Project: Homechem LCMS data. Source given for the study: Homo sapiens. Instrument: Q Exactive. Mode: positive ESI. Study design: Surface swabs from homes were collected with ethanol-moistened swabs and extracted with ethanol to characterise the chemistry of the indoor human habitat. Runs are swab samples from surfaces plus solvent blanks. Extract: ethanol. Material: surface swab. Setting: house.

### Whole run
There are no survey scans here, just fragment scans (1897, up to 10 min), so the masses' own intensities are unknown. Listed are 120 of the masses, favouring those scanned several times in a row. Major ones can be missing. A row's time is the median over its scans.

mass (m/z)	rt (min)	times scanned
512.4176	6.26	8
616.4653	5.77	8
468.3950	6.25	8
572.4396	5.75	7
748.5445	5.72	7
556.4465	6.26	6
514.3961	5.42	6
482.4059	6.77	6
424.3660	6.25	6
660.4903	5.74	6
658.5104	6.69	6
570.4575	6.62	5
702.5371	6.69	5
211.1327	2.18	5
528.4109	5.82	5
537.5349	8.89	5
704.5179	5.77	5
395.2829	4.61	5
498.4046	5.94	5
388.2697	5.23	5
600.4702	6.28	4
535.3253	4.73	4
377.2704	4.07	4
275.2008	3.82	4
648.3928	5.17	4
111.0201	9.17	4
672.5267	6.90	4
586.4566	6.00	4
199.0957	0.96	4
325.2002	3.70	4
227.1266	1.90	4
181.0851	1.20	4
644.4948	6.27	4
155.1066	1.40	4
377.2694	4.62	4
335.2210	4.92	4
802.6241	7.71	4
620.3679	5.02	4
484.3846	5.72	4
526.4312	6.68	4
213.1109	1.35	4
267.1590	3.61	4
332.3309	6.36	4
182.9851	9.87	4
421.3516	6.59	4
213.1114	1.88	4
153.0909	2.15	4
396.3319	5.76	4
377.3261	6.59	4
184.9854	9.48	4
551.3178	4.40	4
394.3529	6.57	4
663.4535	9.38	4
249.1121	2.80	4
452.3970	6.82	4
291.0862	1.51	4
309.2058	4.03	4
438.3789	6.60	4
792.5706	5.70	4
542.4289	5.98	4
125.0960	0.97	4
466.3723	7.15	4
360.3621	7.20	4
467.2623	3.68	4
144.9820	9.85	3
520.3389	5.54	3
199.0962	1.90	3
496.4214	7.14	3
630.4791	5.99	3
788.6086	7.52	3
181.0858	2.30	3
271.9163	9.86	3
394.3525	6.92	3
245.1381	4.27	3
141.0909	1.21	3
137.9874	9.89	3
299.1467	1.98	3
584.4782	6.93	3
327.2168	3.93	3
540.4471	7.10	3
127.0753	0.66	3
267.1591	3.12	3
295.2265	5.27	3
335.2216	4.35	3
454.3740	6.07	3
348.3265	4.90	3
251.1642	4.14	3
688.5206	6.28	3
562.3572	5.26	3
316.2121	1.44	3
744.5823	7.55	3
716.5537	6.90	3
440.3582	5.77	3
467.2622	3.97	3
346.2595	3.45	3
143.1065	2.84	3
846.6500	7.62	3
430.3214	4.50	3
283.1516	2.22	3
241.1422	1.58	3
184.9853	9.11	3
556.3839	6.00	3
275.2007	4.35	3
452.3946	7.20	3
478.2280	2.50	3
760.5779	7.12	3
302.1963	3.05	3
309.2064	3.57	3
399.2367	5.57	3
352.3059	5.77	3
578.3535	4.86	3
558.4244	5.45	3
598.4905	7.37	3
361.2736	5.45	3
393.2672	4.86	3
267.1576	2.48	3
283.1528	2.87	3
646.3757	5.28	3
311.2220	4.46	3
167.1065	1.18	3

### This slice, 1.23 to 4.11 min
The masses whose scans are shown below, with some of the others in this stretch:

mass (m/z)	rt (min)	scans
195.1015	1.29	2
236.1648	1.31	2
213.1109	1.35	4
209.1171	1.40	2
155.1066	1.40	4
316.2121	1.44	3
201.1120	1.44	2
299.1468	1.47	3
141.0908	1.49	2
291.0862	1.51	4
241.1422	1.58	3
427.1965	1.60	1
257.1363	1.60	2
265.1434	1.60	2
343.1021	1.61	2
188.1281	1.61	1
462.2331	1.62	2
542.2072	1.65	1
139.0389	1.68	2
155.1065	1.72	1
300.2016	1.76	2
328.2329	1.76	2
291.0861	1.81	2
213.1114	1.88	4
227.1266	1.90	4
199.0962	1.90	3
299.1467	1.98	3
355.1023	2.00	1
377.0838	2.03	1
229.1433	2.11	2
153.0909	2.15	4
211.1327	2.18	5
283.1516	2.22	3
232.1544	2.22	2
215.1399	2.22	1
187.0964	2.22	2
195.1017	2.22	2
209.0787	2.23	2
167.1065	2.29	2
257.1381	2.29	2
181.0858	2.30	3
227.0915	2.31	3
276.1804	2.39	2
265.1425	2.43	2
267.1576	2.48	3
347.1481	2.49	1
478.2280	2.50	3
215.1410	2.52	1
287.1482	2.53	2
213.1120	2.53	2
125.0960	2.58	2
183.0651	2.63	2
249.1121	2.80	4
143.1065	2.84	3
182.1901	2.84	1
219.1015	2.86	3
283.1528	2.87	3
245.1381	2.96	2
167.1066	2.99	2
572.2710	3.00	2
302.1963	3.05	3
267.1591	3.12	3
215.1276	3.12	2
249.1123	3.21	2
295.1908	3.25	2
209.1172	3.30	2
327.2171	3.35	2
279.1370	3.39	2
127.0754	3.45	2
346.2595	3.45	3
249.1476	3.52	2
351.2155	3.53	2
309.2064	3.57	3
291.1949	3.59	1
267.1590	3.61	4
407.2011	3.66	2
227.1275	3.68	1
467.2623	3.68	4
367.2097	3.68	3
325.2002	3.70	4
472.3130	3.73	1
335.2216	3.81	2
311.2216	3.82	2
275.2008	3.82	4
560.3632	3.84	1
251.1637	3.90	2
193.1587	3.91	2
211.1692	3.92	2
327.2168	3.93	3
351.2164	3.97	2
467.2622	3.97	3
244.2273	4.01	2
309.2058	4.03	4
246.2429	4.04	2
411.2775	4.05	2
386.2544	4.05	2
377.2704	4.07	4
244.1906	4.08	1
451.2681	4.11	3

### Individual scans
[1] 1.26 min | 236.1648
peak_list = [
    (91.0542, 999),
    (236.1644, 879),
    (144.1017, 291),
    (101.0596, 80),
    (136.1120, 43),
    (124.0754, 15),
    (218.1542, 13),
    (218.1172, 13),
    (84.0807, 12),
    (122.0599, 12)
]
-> C14H22NO2+; most likely C14H22NO2 as [M]+. No structure assigned. (p = 0.72).
Peak formulas, by exact mass: 236.1644 precursor | 144.1017 C7H14NO2+ | 136.1120 C9H14N+ | 101.0596 C5H9O2+ | 91.0542 C7H7+
Candidates for C14H22NO2 [M]+, with the chance of each: C[N+](C)(CCCCC(=O)O)Cc1ccccc1 (in silico) (17%) | something else (83%)

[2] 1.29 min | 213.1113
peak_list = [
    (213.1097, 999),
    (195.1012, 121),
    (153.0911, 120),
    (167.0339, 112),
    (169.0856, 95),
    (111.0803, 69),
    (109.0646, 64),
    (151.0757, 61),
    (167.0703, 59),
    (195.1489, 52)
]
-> Mass differences fit H2O to 195.1012, C2H6O to 167.0703, C2H4O2 to 153.0911. By mass alone: 151.0757 C9H11O2+, 111.0803 C7H11O+, 109.0646 C7H9O+.

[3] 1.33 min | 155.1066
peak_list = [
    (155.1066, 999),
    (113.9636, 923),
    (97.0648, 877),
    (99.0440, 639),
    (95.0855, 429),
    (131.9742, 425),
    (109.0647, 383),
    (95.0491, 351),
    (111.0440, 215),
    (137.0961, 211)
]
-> Ion formula C9H15O2+; adduct and structure open. May be an in-source fragment. (p = 1.00).
Peak formulas, by exact mass: 155.1066 precursor | 137.0961 C9H13O+ | 111.0440 C6H7O2+ | 109.0647 C7H9O+ | 99.0440 C5H7O2+ | 97.0648 C6H9O+ | 95.0855 C7H11+ | 95.0491 C6H7O+

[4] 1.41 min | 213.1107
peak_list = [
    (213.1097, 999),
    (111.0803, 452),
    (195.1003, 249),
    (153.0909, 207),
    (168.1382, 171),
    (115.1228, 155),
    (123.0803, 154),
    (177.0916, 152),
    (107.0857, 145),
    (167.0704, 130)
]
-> Tentative composition C9H18NaO4+. The call may need more than this one scan. (p = 0.64).
Peak formulas, by exact mass: 213.1097 precursor | 153.0909 C9H13O2+ | 123.0803 C8H11O+ | 111.0803 C7H11O+ | 107.0857 C8H11+

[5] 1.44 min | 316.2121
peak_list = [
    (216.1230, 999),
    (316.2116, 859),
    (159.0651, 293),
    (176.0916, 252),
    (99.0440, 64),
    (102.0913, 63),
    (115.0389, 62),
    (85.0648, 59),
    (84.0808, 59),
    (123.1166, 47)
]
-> Tentatively COC(=O)CCC(=O)OCCN1C(C)(C)CC(O)CC1(C)C (C16H29NO5, [M+H]+). (p = 0.66).
Peak formulas, by exact mass: 316.2116 precursor | 216.1230 C10H18NO4+ | 176.0916 C7H14NO4+ | 159.0651 C7H11O4+ | 123.1166 C9H15+ | 115.0389 C5H7O3+ | 102.0913 C5H12NO+ | 99.0440 C5H7O2+ | 85.0648 C5H9O+ | 84.0808 C5H10N+
Candidates for C16H29NO5 [M+H]+, with the chance of each: COC(=O)CCC(=O)OCCN1C(C)(C)CC(O)CC1(C)C (66%) | C=C(CC(=O)OC)OOCCN1C(C)(C)CC(O)CC1(C)C (6%) | COC(=O)CCC(=O)OCCN1C(C)(C)CCC(O)C1(C)C (3%) | something else (25%)

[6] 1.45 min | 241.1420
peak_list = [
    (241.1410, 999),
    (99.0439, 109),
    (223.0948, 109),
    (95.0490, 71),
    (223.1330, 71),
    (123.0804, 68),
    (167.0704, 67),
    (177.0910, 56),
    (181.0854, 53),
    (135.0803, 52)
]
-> By mass alone: 167.0704 C9H11O3+, 135.0803 C9H11O+, 123.0804 C8H11O+, 99.0439 C5H7O2+, 95.0490 C6H7O+.

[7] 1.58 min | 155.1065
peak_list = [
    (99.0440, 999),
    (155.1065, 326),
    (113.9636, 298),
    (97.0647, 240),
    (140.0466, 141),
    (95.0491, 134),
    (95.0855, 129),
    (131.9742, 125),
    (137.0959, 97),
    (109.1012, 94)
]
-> C9H15O2+; most likely C9H14O2 as [M+H]+. No structure assigned. (p = 0.84).
Peak formulas, by exact mass: 155.1065 precursor | 137.0959 C9H13O+ | 109.1012 C8H13+ | 99.0440 C5H7O2+ | 97.0647 C6H9O+ | 95.0855 C7H11+ | 95.0491 C6H7O+

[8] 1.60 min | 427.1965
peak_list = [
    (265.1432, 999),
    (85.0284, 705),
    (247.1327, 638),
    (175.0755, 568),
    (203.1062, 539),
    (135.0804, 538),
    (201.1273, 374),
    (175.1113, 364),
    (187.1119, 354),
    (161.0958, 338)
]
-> C21H31O9+; most likely C21H30O9 as [M+H]+. No structure assigned. (p = 0.94).
Peak formulas, by exact mass: 265.1432 C15H21O4+ | 247.1327 C15H19O3+ | 203.1062 C13H15O2+ | 201.1273 C14H17O+ | 187.1119 C13H15O+ | 175.1113 C12H15O+ | 175.0755 C11H11O2+ | 161.0958 C11H13O+ | 135.0804 C9H11O+ | 85.0284 C4H5O2+

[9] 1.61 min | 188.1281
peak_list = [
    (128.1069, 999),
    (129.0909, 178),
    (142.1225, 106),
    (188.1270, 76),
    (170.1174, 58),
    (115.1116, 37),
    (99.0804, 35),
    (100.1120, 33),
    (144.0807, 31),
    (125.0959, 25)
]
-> C9H18NO3+; most likely C9H17NO3 as [M+H]+. No structure assigned. (p = 0.94).
Peak formulas, by exact mass: 188.1270 precursor | 170.1174 C9H16NO2+ | 142.1225 C8H16NO+ | 129.0909 C7H13O2+ | 128.1069 C7H14NO+
Candidates for C9H17NO3 [M+H]+, with the chance of each: 2-amino-4-oxononanoic acid, CCCCCC(=O)CC(N)C(=O)O (14%) | 3-amino-4-oxononanoic acid, CCCCCC(=O)C(N)CC(=O)O (4%) | something else (82%)

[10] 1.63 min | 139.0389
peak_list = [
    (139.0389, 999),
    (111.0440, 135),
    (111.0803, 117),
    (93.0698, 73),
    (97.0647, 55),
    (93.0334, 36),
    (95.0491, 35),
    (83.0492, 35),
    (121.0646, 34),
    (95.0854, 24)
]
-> Ion formula C7H7O3+; adduct and structure open.

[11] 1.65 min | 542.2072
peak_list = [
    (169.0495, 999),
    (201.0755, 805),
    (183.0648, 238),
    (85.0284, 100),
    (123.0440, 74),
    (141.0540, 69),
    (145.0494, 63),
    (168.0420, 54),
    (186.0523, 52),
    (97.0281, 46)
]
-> C21H36NO15+; most likely C21H32O15 as [M+NH4]+. No structure assigned. (p = 1.00). Class: Organooxygen compounds.
Peak formulas, by exact mass: 201.0755 C9H13O5+ | 183.0648 C9H11O4+ | 169.0495 C8H9O4+ | 145.0494 C6H9O4+ | 141.0540 C7H9O3+ | 123.0440 C7H7O2+ | 97.0281 C5H5O2+ | 85.0284 C4H5O2+
Candidates for C21H32O15 [M+NH4]+, with the chance of each: COc1cc(OC2OC(CO)C(O)C(O)C2O)c(OC)c(OC)c1OC1OC(CO)C(O)C(O)C1O (in silico) (13%) | COc1cc(OC)c(OC2OC(CO)C(O)C(O)C2O)c(OC)c1OC1OC(CO)C(O)C(O)C1O (in silico) (3%) | something else (84%)

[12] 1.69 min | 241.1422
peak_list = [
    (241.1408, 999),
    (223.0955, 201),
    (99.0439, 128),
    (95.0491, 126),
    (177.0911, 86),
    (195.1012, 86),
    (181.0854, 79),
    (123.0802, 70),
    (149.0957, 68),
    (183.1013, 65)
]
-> Mass differences fit C2H6O to 195.1012. By mass alone: 123.0802 C8H11O+, 99.0439 C5H7O2+, 95.0491 C6H7O+.

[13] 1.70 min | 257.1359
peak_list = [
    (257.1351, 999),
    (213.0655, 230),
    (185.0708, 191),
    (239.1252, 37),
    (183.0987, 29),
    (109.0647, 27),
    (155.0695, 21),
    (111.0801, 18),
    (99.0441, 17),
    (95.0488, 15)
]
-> Tentative composition C11H22NaO5+. This scan alone may not settle the call.

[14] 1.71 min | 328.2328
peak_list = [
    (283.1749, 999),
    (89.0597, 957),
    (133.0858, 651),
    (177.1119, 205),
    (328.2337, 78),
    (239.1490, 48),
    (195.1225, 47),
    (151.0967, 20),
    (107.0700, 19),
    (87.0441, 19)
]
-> Tentatively CCOCCOCCOCCOCCOCCOCCO (C14H30O7, [M+NH4]+). (p = 0.63). Class: Organooxygen compounds.
Peak formulas, by exact mass: 328.2337 precursor | 283.1749 C12H27O7+ | 239.1490 C10H23O6+ | 195.1225 C8H19O5+ | 177.1119 C8H17O4+ | 133.0858 C6H13O3+ | 89.0597 C4H9O2+
Candidates for C14H30O7 [M+NH4]+, with the chance of each: CCOCCOCCOCCOCCOCCOCCO (63%) | something else (37%)

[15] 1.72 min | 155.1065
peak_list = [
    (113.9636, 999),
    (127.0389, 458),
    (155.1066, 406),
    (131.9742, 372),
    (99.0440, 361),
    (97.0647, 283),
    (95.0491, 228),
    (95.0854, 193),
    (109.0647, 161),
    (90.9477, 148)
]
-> C9H15O2+; most likely C9H14O2 as [M+H]+. No structure assigned.

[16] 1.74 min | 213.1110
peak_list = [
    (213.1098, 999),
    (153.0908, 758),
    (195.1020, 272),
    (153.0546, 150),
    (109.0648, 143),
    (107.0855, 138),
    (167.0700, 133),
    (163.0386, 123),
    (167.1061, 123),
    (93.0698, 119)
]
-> Mass differences fit CH2O2 to 167.1061, C2H6O to 167.0700, C2H4O2 to 153.0908. By mass alone: 153.0546 C8H9O3+, 109.0648 C7H9O+, 107.0855 C8H11+, 93.0698 C7H9+.

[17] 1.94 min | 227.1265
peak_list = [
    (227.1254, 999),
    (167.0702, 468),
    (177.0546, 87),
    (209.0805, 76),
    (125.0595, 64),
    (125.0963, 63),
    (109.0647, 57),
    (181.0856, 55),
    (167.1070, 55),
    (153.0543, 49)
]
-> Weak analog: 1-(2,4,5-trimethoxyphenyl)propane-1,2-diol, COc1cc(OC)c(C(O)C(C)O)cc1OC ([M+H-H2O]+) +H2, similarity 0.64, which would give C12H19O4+. Mass differences fit C2H6O to 181.0856. By mass alone: 167.1070 C10H15O2+, 153.0543 C8H9O3+, 125.0963 C8H13O+, 125.0595 C7H9O2+, 109.0647 C7H9O+.

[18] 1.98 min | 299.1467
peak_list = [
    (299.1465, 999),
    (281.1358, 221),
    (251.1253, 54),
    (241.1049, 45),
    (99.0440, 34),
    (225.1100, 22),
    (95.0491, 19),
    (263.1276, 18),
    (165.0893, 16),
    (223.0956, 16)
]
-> C13H24NaO6+; most likely C13H24O6 as [M+Na]+. No structure assigned. (p = 0.89).
Peak formulas, by exact mass: 299.1465 precursor | 281.1358 C13H22NaO5+ | 251.1253 C12H20NaO4+ | 241.1049 C10H18NaO5+ | 225.1100 C10H18NaO4+ | 165.0893 C8H14NaO2+ | 99.0440 C5H7O2+ | 95.0491 C6H7O+

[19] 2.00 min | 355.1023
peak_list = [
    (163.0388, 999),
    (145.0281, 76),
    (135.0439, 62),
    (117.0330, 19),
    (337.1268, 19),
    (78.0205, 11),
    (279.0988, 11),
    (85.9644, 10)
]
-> [M+H]+ of C16H18O9, probably Chlorogenic Acid, O=C(C=Cc1ccc(O)c(O)c1)OC1CC(O)(C(=O)O)CC(O)C1O. (p = 0.86).
Peak formulas, by exact mass: 163.0388 C9H7O3+ caffeoyl acylium | 145.0281 C9H5O2+ | 135.0439 C8H7O2+ (piece *C=Cc1ccc(O)c(O)c1)
Candidates for C16H18O9 [M+H]+, with the chance of each: Chlorogenic Acid, O=C(C=Cc1ccc(O)c(O)c1)OC1CC(O)(C(=O)O)CC(O)C1O (86%) | Cryptochlorogenic acid, O=C(C=Cc1ccc(O)c(O)c1)OC1C(O)CC(O)(C(=O)O)CC1O (4%) | something else (10%)

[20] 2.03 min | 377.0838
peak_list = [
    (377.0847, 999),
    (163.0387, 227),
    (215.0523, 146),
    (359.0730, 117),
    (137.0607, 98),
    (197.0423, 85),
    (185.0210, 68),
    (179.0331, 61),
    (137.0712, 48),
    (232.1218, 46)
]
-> Elutes with scan 19, and the two masses fit one molecule, C16H18O9, as [M+H]+ there and [M+Na]+ here. Tentatively Chlorogenic Acid, O=C(C=Cc1ccc(O)c(O)c1)OC1CC(O)(C(=O)O)CC(O)C1O (C16H18O9, [M+Na]+). (p = 0.50).
Peak formulas, by exact mass: 377.0847 precursor | 359.0730 C16H16NaO8+ | 215.0523 C7H12NaO6+ | 197.0423 C7H10NaO5+ | 185.0210 C9H6NaO3+ | 179.0331 C9H7O4+ | 163.0387 C9H7O3+
Candidates for C16H18O9 [M+Na]+, with the chance of each: Chlorogenic Acid, O=C(C=Cc1ccc(O)c(O)c1)OC1CC(O)(C(=O)O)CC(O)C1O (50%) | Cryptochlorogenic acid, O=C(C=Cc1ccc(O)c(O)c1)OC1C(O)CC(O)(C(=O)O)CC1O (8%) | 1-Caffeoylquinic acid, O=C(C=Cc1ccc(O)c(O)c1)OC1(C(=O)O)CC(O)C(O)C(O)C1 (7%) | something else (35%)

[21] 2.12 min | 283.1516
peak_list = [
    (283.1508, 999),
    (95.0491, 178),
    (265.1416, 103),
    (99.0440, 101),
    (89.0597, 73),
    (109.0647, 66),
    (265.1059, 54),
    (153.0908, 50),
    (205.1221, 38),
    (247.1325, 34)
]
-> C13H24NaO5+; most likely C13H24O5 as [M+Na]+. No structure assigned. This scan alone may not settle the call. (p = 0.82).
Peak formulas, by exact mass: 283.1508 precursor | 265.1416 C13H22NaO4+ | 205.1221 C13H17O2+ | 153.0908 C9H13O2+ | 109.0647 C7H9O+ | 99.0440 C5H7O2+ | 95.0491 C6H7O+ | 89.0597 C4H9O2+

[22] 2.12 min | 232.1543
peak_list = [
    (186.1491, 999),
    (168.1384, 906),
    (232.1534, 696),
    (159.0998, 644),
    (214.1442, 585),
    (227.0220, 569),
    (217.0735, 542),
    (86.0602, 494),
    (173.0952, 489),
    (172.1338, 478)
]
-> Ion formula C11H22NO4+; adduct and structure open.

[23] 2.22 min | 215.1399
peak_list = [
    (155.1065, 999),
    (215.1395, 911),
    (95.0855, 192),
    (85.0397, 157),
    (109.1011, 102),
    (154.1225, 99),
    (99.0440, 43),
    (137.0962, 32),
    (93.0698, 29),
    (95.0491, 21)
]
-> Tentative composition C10H19N2O3+. (p = 0.83).
Peak formulas, by exact mass: 215.1395 precursor | 155.1065 C9H15O2+ | 154.1225 C9H16NO+ | 109.1011 C8H13+ | 99.0440 C5H7O2+ | 95.0855 C7H11+ | 85.0397 C3H5N2O+

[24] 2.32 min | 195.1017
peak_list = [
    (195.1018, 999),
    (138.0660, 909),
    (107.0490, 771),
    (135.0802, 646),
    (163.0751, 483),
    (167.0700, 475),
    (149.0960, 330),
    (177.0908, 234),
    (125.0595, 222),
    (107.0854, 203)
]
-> Ion formula C11H15O3+; adduct and structure open. (p = 1.00).
Peak formulas, by exact mass: 195.1018 precursor | 177.0908 C11H13O2+ | 167.0700 C9H11O3+ | 163.0751 C10H11O2+ | 149.0960 C10H13O+ | 135.0802 C9H11O+ | 125.0595 C7H9O2+ | 107.0854 C8H11+ | 107.0490 C7H7O+
Candidates for C11H14O3 [M+H]+, with the chance of each: 2,6-Dimethoxy-4-(1-propenyl)phenol, CC=Cc1cc(OC)c(O)c(OC)c1 (16%) | something else (84%)

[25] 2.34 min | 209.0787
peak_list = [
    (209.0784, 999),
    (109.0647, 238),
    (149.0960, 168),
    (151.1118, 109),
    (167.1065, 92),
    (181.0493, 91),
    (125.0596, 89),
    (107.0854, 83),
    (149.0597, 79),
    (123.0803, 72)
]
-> C9H14NaO4+; most likely C9H14O4 as [M+Na]+. No structure assigned. Another ion of the same compound would help confirm this. (p = 0.79).
Peak formulas, by exact mass: 209.0784 precursor | 149.0597 C9H9O2+ | 125.0596 C7H9O2+ | 123.0803 C8H11O+ | 109.0647 C7H9O+ | 107.0854 C8H11+

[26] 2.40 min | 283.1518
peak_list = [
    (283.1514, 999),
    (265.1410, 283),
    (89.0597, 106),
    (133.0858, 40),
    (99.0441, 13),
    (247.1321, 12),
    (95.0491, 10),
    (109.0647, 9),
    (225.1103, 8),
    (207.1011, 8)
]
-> C13H24NaO5+; most likely C13H24O5 as [M+Na]+. No structure assigned. (p = 0.72).
Peak formulas, by exact mass: 283.1514 precursor | 265.1410 C13H22NaO4+ | 133.0858 C6H13O3+ | 99.0441 C5H7O2+ | 89.0597 C4H9O2+

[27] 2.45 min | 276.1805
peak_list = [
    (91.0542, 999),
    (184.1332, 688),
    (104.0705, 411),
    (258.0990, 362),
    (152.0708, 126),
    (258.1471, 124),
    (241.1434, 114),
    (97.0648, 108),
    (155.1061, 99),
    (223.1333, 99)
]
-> Tentative composition C13H26NO5+. (p = 0.74).
Peak formulas, by exact mass: 241.1434 C13H21O4+ | 223.1333 C13H19O3+ | 184.1332 C10H18NO2+ | 155.1061 C9H15O2+ | 104.0705 C4H10NO2+ | 97.0648 C6H9O+ | 91.0542 C7H7+

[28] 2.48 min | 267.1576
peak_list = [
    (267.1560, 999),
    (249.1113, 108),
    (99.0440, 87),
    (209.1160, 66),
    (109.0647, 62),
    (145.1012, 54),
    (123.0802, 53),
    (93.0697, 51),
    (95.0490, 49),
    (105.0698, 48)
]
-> By mass alone: 145.1012 C11H13+, 123.0802 C8H11O+, 109.0647 C7H9O+, 105.0698 C8H9+, 99.0440 C5H7O2+, 95.0490 C6H7O+, 93.0697 C7H9+.

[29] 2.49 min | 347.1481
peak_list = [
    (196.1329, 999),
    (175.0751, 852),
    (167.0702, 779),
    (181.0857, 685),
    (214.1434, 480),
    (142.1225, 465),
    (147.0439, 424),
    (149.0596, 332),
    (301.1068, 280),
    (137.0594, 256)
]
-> C19H23O6+; most likely C19H22O6 as [M+H]+. No structure assigned. (p = 0.96).
Peak formulas, by exact mass: 301.1068 C17H17O5+ | 181.0857 C10H13O3+ | 175.0751 C11H11O2+ | 167.0702 C9H11O3+ | 149.0596 C9H9O2+ | 147.0439 C9H7O2+ | 137.0594 C8H9O2+

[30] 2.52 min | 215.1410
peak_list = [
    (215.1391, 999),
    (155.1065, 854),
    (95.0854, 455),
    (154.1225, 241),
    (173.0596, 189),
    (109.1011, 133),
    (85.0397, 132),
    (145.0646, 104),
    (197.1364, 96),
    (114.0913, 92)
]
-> Tentative composition C10H19N2O3+. (p = 0.83).
Peak formulas, by exact mass: 215.1391 precursor | 155.1065 C9H15O2+ | 154.1225 C9H16NO+ | 114.0913 C6H12NO+ | 109.1011 C8H13+ | 95.0854 C7H11+ | 85.0397 C3H5N2O+

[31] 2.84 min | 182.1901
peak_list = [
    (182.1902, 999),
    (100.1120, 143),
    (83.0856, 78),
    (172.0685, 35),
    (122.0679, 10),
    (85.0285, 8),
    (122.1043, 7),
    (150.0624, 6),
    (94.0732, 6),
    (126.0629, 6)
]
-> Ion formula C12H24N+; adduct and structure open. This scan alone may not settle the call. (p = 0.98).
Peak formulas, by exact mass: 182.1902 precursor | 100.1120 C6H14N+ | 83.0856 C6H11+

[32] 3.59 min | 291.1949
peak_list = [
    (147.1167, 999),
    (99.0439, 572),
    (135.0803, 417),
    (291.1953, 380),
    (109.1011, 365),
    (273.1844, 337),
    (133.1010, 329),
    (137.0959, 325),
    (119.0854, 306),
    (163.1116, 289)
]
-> Ion formula C18H27O3+; adduct and structure open. (p = 1.00).
Peak formulas, by exact mass: 291.1953 precursor | 273.1844 C18H25O2+ | 163.1116 C11H15O+ | 147.1167 C11H15+ | 137.0959 C9H13O+ | 135.0803 C9H11O+ | 133.1010 C10H13+ | 119.0854 C9H11+ | 109.1011 C8H13+ | 99.0439 C5H7O2+

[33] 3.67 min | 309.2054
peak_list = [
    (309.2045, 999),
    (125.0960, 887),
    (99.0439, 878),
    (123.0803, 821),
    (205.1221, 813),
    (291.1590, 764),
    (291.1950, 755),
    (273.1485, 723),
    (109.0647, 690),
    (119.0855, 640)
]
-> Ion formula C18H29O4+; adduct and structure open. (p = 0.98).
Peak formulas, by exact mass: 309.2045 precursor | 291.1950 C18H27O3+ | 205.1221 C13H17O2+ | 125.0960 C8H13O+ | 123.0803 C8H11O+ | 119.0855 C9H11+ | 109.0647 C7H9O+ | 99.0439 C5H7O2+

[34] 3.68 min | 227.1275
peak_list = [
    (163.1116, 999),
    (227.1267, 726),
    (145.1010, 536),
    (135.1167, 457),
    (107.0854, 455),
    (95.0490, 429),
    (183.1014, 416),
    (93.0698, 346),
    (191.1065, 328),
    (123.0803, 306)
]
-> Ion formula C12H19O4+; adduct and structure open. May be an in-source fragment. (p = 1.00).
Peak formulas, by exact mass: 227.1267 precursor | 191.1065 C12H15O2+ | 183.1014 C10H15O3+ | 163.1116 C11H15O+ | 145.1010 C11H13+ | 135.1167 C10H15+ | 123.0803 C8H11O+ | 107.0854 C8H11+ | 95.0490 C6H7O+ | 93.0698 C7H9+

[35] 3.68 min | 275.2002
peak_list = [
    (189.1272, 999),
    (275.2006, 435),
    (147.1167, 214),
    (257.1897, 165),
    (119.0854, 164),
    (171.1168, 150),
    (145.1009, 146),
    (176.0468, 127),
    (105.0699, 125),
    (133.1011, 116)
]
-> Ion formula C18H27O2+; adduct and structure open. (p = 1.00).
Peak formulas, by exact mass: 275.2006 precursor | 257.1897 C18H25O+ | 189.1272 C13H17O+ | 171.1168 C13H15+ | 147.1167 C11H15+ | 145.1009 C11H13+ | 133.1011 C10H13+ | 119.0854 C9H11+ | 105.0699 C8H9+

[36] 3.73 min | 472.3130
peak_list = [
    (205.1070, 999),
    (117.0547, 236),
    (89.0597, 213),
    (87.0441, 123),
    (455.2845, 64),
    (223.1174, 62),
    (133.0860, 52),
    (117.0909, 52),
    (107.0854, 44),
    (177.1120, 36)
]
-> C21H46NO10+; most likely C21H42O10 as [M+NH4]+. No structure assigned. (p = 0.96).
Peak formulas, by exact mass: 455.2845 C21H43O10+ | 223.1174 C9H19O6+ | 205.1070 C9H17O5+ | 133.0860 C6H13O3+ | 117.0909 C6H13O2+ | 117.0547 C5H9O3+ | 107.0854 C8H11+ | 89.0597 C4H9O2+ | 87.0441 C4H7O2+

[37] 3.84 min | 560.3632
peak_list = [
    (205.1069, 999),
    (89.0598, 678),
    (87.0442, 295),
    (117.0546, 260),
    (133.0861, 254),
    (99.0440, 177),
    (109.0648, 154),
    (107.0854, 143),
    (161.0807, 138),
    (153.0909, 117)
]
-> C25H54NO12+; most likely C25H50O12 as [M+NH4]+. No structure assigned. (p = 0.96).
Peak formulas, by exact mass: 205.1069 C9H17O5+ | 161.0807 C7H13O4+ | 153.0909 C9H13O2+ | 133.0861 C6H13O3+ | 117.0546 C5H9O3+ | 109.0648 C7H9O+ | 107.0854 C8H11+ | 99.0440 C5H7O2+ | 89.0598 C4H9O2+ | 87.0442 C4H7O2+
Candidates for C25H50O12 [M+NH4]+, with the chance of each: CC(C)(C)OC(=O)CCOCCOCCOCCOCCOCCOCCOCCOCCOCCO (8%) | COC(=O)CCOCCOCCOCCOCCOCCOCCOCCOCCOCCOC(C)C (5%) | CCCCOCCOCCOCCOCCOCCOCCOCCOCCOCCOCC(=O)OC (4%) | C=CCOCCOCCOCCOCCOCCOCCOCCOCCOCCOCCOCCO (3%) | something else (80%)

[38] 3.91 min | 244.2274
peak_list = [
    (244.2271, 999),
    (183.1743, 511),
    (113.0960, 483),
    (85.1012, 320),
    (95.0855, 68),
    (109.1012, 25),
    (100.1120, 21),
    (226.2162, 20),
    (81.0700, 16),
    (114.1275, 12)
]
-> Ion formula C14H30NO2+; adduct and structure open. (p = 0.99).
Peak formulas, by exact mass: 244.2271 precursor | 183.1743 C12H23O+ | 113.0960 C7H13O+ | 109.1012 C8H13+ | 100.1120 C6H14N+ | 95.0855 C7H11+ | 85.1012 C6H13+

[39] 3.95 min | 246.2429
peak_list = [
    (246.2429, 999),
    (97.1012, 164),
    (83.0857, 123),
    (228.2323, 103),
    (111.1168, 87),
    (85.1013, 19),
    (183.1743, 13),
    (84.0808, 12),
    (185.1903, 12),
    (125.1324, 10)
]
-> C14H32NO2+; most likely C14H31NO2 as [M+H]+. No structure assigned. (p = 0.77).
Peak formulas, by exact mass: 246.2429 precursor | 228.2323 C14H30NO+ | 185.1903 C12H25O+ | 183.1743 C12H23O+ | 125.1324 C9H17+ | 111.1168 C8H15+ | 97.1012 C7H13+ | 85.1013 C6H13+ | 84.0808 C5H10N+ | 83.0857 C6H11+

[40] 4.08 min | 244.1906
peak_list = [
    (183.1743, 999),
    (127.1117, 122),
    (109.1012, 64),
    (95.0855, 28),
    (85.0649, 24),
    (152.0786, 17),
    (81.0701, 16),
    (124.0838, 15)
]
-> Ion formula C13H26NO3+; adduct and structure open. (p = 0.97).
Peak formulas, by exact mass: 183.1743 C12H23O+ | 127.1117 C8H15O+ | 109.1012 C8H13+

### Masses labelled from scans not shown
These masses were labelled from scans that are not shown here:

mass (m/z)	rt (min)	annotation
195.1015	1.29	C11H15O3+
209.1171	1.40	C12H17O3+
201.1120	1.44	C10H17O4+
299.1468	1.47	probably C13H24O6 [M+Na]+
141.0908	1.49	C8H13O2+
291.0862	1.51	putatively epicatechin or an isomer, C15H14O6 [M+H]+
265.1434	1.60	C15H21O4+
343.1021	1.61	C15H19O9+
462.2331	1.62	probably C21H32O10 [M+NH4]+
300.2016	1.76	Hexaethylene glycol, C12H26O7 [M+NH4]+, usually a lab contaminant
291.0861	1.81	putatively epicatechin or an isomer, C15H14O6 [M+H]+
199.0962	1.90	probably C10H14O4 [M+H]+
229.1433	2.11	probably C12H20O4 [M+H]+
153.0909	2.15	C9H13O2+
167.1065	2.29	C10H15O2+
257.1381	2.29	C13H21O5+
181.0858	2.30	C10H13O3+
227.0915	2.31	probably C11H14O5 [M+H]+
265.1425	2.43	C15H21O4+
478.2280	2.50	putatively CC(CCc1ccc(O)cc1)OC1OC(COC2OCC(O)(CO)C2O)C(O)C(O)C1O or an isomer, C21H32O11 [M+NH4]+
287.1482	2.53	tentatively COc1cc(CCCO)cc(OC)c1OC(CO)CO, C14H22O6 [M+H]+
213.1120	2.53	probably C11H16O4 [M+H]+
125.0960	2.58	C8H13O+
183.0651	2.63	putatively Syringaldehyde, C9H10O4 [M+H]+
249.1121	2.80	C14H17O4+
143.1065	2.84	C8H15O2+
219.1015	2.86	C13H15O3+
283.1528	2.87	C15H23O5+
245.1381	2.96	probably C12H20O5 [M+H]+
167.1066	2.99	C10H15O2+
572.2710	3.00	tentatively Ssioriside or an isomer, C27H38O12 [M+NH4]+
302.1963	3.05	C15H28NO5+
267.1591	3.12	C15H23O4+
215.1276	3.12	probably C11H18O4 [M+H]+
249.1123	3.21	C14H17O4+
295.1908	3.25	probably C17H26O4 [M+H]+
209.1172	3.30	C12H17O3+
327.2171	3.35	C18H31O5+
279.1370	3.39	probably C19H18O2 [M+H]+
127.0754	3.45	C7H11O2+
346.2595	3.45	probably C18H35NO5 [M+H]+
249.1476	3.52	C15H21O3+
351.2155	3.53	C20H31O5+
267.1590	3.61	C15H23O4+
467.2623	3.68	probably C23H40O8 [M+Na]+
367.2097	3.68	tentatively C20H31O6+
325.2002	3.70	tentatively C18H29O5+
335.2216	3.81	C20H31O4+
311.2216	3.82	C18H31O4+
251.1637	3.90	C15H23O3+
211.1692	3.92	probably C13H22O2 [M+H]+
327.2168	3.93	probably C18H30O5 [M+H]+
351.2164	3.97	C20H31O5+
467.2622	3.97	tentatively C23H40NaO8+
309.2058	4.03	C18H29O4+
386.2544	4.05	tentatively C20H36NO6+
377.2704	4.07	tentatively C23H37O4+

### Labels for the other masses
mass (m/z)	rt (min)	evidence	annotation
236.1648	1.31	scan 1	probably C14H22NO2 [M]+
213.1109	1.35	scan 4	tentatively C9H18NaO4+
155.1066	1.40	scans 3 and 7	probably C9H14O2 [M+H]+
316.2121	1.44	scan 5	tentatively COC(=O)CCC(=O)OCCN1C(C)(C)CC(O)CC1(C)C, C16H29NO5 [M+H]+, usually a lab contaminant
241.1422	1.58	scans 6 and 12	not assigned
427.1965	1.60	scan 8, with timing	probably [M+H-H2O]+ of the molecule that gives 462.2331 (C21H32O10)
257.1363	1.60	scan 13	tentatively C11H22NaO5+
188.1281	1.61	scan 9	probably C9H17NO3 [M+H]+
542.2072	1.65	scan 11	probably C21H32O15 [M+NH4]+
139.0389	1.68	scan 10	probably C7H7O3+
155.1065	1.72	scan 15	probably C9H14O2 [M+H]+
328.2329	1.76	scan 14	tentatively CCOCCOCCOCCOCCOCCOCCO, C14H30O7 [M+NH4]+, usually a lab contaminant
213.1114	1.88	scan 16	not assigned
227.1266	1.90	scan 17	not assigned
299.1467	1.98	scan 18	probably C13H24O6 [M+Na]+
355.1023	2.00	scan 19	likely Chlorogenic Acid, C16H18O9 [M+H]+
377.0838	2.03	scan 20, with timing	probably [M+Na]+ of the molecule that gives 355.1023 (likely Chlorogenic Acid)
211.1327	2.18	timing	probably [M+H-H2O]+ of the molecule that gives 229.1433 (C12H20O4)
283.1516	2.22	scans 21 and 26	probably C13H24O5 [M+Na]+
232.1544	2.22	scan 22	probably C11H22NO4+
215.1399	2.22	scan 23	tentatively C10H19N2O3+
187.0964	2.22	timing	probably [M+H]+ of the molecule that gives 209.0787 (C9H14O4)
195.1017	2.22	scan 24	C11H15O3+
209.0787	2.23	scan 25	probably C9H14O4 [M+Na]+
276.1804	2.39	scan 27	tentatively C13H26NO5+
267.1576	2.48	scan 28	not assigned
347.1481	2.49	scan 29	probably C19H22O6 [M+H]+
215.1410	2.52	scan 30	tentatively C10H19N2O3+
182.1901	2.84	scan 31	probably C12H24N+
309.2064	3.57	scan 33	C18H29O4+
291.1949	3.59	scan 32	C18H27O3+
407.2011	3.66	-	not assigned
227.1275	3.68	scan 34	C12H19O4+
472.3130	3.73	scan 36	probably C21H42O10 [M+NH4]+
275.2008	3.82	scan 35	C18H27O2+
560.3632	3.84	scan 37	probably C25H50O12 [M+NH4]+
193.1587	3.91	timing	probably [M+H-H2O]+ of the molecule that gives 211.1692 (C13H22O2)
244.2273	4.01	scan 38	C14H30NO2+
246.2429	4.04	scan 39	probably C14H31NO2 [M+H]+
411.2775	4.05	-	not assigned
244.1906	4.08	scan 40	C13H26NO3+
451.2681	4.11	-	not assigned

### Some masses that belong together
- At 1.62 min, 2 masses probably come from one molecule, C21H32O10: 462.2331 [M+NH4]+ and 427.1965 [M+H-H2O]+.
- At 2.00 min, 2 masses probably come from one molecule, likely Chlorogenic Acid (C16H18O9): 355.1023 [M+H]+ and 377.0838 [M+Na]+.
- At 2.11 min, 2 masses probably come from one molecule, C12H20O4: 229.1433 [M+H]+ and 211.1327 [M+H-H2O]+.
- At 2.23 min, 2 masses probably come from one molecule, C9H14O4: 209.0787 [M+Na]+ and 187.0964 [M+H]+.
- At 3.92 min, 2 masses probably come from one molecule, C13H22O2: 211.1692 [M+H]+ and 193.1587 [M+H-H2O]+.